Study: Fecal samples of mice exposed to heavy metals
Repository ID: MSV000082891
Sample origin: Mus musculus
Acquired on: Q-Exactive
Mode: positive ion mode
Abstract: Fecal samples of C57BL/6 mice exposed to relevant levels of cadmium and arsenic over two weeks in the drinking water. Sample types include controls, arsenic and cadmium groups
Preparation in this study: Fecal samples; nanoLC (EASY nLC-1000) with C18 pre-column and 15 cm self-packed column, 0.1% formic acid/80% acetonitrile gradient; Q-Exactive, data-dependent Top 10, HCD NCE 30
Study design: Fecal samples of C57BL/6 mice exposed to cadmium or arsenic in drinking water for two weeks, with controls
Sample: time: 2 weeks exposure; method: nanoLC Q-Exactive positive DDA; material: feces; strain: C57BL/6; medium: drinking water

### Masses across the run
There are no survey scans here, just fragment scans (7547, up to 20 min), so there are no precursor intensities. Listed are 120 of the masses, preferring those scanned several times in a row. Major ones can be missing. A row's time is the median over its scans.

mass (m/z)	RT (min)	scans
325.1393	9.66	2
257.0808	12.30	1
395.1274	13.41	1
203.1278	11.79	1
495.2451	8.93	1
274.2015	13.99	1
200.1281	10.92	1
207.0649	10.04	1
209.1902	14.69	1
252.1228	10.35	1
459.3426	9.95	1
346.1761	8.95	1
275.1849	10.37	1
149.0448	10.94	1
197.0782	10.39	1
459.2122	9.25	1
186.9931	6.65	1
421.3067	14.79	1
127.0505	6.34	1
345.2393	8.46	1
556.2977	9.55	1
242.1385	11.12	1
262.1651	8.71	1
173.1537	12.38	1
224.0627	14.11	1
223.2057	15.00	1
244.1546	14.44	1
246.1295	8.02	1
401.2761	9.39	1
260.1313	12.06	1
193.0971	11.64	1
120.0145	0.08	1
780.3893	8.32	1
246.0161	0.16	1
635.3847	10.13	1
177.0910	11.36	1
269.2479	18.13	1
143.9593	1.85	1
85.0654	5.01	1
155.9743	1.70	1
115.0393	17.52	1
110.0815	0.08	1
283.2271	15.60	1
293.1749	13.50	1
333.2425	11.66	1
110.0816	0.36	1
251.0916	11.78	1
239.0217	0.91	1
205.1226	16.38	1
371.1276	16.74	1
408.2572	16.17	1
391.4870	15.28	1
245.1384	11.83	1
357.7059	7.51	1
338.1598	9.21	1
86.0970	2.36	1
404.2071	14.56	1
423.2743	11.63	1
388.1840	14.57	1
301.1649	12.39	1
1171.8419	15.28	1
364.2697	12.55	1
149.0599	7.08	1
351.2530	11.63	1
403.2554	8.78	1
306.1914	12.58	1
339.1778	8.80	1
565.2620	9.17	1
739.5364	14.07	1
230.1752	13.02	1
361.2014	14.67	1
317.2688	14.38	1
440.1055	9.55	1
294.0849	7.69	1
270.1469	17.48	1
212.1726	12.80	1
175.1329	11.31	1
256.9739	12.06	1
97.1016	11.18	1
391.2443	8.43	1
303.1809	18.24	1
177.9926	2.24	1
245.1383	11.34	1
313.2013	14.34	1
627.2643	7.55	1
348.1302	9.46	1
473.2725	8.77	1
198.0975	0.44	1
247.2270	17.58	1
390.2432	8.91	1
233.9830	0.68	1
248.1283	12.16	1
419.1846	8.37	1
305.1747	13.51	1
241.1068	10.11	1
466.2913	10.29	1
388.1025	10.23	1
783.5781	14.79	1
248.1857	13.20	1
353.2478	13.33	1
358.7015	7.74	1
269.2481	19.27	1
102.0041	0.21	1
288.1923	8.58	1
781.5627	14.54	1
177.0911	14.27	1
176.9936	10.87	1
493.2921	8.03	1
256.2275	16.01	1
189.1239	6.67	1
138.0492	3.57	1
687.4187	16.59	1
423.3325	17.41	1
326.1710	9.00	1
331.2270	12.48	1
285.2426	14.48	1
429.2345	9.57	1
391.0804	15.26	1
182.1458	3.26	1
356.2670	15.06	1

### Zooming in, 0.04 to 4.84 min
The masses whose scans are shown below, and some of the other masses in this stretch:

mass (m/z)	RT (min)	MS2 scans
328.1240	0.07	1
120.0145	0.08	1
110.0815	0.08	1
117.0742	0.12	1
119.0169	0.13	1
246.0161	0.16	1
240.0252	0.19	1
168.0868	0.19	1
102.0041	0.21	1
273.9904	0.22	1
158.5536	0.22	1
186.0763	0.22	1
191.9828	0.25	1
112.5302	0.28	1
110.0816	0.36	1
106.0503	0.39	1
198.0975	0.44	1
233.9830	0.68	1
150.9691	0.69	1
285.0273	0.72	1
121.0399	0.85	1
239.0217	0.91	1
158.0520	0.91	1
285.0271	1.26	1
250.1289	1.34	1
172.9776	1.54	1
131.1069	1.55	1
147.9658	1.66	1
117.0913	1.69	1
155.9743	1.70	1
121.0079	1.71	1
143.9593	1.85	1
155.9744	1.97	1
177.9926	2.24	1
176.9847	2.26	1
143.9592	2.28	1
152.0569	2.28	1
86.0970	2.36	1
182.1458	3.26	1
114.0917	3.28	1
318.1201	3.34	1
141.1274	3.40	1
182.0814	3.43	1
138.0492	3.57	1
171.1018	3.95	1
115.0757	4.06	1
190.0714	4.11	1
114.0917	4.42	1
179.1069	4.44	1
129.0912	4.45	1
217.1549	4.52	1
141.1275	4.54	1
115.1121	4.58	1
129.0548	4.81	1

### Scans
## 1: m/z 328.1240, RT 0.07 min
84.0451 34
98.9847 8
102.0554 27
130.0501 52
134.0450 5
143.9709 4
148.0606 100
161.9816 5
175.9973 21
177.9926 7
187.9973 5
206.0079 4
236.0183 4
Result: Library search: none. No formula scored well. Precursor loses C6H12O6 to 148.0606. By mass alone: 130.0501 C5H8NO3+, 102.0554 C4H8NO2+, 84.0451 C4H6NO+.

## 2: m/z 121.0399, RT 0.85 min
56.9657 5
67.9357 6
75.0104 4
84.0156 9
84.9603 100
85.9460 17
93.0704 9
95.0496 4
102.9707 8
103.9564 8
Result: Ion formula probably C6H5N2O+. Another ion of the same compound would help confirm this. Some main peaks are unassigned, so the spectrum may be mixed.

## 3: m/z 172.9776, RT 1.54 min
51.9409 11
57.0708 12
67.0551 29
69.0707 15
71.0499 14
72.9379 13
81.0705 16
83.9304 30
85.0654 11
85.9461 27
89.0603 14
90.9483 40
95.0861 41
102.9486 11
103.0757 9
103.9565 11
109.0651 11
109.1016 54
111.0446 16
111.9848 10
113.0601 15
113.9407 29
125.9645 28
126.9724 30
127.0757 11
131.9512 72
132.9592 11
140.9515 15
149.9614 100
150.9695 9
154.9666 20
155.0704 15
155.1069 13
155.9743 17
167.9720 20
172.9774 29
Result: Reads as inorganic or metal-containing ion. A better scan would help confirm this.

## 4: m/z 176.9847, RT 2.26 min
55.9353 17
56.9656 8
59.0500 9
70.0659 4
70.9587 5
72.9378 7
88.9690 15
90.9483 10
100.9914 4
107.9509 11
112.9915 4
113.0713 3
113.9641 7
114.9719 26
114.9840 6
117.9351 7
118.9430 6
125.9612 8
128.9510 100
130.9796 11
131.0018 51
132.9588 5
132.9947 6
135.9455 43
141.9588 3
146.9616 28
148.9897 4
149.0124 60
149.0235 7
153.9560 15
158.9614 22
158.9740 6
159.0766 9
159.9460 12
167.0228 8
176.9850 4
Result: Reads as inorganic or metal-containing ion.

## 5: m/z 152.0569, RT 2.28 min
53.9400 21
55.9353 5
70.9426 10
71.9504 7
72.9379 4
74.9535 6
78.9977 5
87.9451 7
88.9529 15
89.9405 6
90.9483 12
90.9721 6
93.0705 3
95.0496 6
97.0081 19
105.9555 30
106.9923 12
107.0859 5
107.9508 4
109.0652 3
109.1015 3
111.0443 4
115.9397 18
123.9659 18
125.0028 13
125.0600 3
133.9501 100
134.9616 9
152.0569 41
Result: Ion formula probably C5H6N5O+. This spectrum alone may not be enough to confirm it. Some main peaks are unassigned, so the spectrum may be mixed.

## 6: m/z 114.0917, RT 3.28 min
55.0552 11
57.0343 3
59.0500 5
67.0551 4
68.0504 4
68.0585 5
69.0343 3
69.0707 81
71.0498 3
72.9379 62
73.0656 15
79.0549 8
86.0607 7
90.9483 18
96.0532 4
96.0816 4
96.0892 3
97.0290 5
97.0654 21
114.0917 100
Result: Ion formula C6H12NO+; adduct and structure open.

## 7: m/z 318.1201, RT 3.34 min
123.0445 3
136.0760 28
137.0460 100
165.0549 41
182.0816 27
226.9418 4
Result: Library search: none. No formula scored well.

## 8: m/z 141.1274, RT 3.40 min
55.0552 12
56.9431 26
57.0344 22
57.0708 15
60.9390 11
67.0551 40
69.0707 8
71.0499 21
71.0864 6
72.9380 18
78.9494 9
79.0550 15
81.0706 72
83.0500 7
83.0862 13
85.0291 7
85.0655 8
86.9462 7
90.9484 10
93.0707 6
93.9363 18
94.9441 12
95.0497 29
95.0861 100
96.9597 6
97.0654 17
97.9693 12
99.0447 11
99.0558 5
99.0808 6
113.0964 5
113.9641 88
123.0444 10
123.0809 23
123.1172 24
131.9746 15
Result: Assigned ions: 95.0861 C7H11+, 81.0706 C6H9+, 67.0551 C5H7+. Likely formula C9H16O ([M+H]+, ion C9H17O+).

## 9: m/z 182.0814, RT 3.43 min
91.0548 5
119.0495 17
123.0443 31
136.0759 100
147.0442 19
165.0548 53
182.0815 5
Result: Peaks explained: 165.0548 C9H9O3+, 147.0442 C9H7O2+, 136.0759 C8H10NO+, 123.0443 C7H7O2+. Tyrosine, C9H11NO3, [M+H]+, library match (level 2). SMILES OC(=O)C(N)Cc1ccc(O)cc1. Compound class: Carboxylic acids and derivatives.

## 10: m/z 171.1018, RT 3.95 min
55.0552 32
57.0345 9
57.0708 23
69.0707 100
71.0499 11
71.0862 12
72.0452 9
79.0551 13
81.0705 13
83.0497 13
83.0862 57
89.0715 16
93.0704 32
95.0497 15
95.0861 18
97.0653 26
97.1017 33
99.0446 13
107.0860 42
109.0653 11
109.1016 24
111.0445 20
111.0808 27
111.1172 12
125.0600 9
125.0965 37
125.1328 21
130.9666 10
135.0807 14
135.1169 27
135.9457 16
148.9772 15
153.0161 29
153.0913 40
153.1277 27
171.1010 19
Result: Peaks explained: 107.0860 C8H11+, 83.0862 C6H11+, 69.0707 C5H9+. Ion formula C9H15O3+; adduct and structure open.

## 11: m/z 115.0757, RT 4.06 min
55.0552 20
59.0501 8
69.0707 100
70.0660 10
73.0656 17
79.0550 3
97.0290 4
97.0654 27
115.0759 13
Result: Likely formula C6H10O2 ([M+H]+, ion C6H11O2+).

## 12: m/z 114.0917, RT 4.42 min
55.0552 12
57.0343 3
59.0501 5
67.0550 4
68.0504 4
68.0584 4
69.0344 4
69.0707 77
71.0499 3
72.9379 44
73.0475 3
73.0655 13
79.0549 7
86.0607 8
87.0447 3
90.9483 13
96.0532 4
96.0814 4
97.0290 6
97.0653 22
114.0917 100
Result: Fragment formulas: 97.0653 C6H9O+, 86.0607 C4H8NO+, 79.0549 C6H7+, 73.0655 C4H9O+, 69.0707 C5H9+, 55.0552 C4H7+. Ion formula C6H12NO+; adduct and structure open.

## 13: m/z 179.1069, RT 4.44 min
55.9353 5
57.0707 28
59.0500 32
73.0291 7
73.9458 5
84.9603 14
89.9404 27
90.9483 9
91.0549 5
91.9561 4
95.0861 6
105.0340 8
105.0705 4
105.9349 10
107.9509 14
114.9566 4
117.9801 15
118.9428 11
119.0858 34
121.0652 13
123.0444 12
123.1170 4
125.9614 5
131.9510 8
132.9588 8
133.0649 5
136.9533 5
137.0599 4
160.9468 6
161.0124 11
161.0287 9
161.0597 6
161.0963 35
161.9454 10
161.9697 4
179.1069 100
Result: Fragment formulas: 161.0963 C11H13O+, 119.0858 C9H11+. Likely formula C11H14O2 ([M+H]+, ion C11H15O2+).
Candidates for C11H14O2 [M+H]+, with the chance of each: 4-tert-Butylbenzoic acid, CC(C)(C)c1ccc(C(=O)O)cc1 10%; 1-[4-(2-hydroxypropan-2-yl)phenyl]ethanone, CC(=O)c1ccc(C(C)(C)O)cc1 3%; 2-tert-butylbenzoic acid, CC(C)(C)c1ccccc1C(=O)O 3%; none of these 84%

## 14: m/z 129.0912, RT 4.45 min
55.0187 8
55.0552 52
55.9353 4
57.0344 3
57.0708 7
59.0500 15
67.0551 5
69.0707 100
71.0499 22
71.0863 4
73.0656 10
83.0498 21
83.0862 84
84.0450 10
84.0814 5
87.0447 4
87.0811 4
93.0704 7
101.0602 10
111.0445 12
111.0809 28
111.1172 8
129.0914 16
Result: Likely formula C7H12O2 ([M+H]+, ion C7H13O2+).

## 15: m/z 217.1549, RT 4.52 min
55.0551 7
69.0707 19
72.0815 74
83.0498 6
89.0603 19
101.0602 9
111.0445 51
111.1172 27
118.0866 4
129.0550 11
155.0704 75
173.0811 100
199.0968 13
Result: Likely formula C10H20N2O3 ([M+H]+, ion C10H21N2O3+).

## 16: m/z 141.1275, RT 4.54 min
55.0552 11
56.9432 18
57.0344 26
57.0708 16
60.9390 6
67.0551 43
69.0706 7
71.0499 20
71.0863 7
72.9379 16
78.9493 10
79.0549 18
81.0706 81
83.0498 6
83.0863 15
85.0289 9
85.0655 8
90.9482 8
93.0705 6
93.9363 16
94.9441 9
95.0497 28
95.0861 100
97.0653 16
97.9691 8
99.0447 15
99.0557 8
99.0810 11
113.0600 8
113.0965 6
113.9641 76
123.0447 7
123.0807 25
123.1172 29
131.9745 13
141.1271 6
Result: Likely formula C9H16O ([M+H]+, ion C9H17O+).

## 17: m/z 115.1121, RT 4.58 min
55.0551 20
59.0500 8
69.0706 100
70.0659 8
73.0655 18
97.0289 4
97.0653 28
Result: Likely formula C7H14O ([M+H]+, ion C7H15O+).

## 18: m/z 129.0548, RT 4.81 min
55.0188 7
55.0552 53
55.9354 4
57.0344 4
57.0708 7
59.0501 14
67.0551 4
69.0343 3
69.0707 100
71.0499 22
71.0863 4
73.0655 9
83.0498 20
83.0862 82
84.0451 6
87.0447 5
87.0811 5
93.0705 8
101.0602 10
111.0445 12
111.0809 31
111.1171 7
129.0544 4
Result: Assigned product ions: 111.0445 C6H7O2+, 101.0602 C5H9O2+, 83.0498 C5H7O+, 71.0499 C4H7O+, 59.0501 C3H7O+, 55.0552 C4H7+. Ion formula C6H9O3+; adduct and structure open. Possibly formed in the source.

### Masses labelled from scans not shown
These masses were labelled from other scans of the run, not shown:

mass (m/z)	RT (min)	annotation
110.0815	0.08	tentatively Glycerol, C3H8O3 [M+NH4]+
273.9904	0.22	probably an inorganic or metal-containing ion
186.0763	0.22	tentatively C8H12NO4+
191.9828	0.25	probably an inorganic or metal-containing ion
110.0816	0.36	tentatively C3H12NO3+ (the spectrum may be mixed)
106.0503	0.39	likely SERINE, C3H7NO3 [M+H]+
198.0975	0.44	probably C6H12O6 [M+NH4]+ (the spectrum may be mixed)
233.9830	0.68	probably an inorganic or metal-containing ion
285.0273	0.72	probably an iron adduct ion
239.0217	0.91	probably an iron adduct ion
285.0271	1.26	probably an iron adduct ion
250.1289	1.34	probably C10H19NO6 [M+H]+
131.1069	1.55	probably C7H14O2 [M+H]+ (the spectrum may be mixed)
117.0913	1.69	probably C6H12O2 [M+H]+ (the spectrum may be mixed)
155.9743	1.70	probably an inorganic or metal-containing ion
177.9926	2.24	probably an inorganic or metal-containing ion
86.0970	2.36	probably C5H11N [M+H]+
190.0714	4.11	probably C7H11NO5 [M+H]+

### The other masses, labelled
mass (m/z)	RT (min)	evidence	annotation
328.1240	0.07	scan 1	unknown
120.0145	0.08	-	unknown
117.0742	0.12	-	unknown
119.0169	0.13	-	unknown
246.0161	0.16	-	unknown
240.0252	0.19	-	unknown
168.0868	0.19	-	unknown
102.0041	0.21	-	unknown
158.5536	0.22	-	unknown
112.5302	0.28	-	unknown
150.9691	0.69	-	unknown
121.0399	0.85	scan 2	tentatively C6H5N2O+ (the spectrum may be mixed)
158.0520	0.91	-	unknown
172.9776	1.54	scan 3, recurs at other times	probably an inorganic or metal-containing ion (perhaps background, or a peak's tail)
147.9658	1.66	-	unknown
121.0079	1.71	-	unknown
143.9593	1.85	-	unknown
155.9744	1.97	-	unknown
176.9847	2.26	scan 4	probably an inorganic or metal-containing ion
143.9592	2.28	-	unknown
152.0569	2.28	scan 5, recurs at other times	tentatively C5H6N5O+ (the spectrum may be mixed) (perhaps background, or a peak's tail)
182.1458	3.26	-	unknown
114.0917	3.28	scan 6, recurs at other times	C6H12NO+ (perhaps background, or a peak's tail)
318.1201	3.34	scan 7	unknown
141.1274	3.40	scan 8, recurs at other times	probably C9H16O [M+H]+ (perhaps background, or a peak's tail)
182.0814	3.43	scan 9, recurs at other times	putatively Tyrosine, C9H11NO3 [M+H]+ (perhaps background, or a peak's tail)
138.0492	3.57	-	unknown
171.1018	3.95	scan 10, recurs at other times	C9H15O3+ (perhaps background, or a peak's tail)
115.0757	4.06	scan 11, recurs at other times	probably C6H10O2 [M+H]+ (perhaps background, or a peak's tail)
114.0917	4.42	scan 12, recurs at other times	C6H12NO+ (perhaps background, or a peak's tail)
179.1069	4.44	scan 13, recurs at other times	probably C11H14O2 [M+H]+ (perhaps background, or a peak's tail)
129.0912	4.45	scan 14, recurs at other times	probably C7H12O2 [M+H]+ (perhaps background, or a peak's tail)
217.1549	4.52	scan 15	probably C10H20N2O3 [M+H]+
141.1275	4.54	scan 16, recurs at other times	probably C9H16O [M+H]+ (perhaps background, or a peak's tail)
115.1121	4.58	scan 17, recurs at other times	probably C7H14O [M+H]+ (perhaps background, or a peak's tail)
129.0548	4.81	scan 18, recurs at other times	C6H9O3+ (perhaps background, or a peak's tail)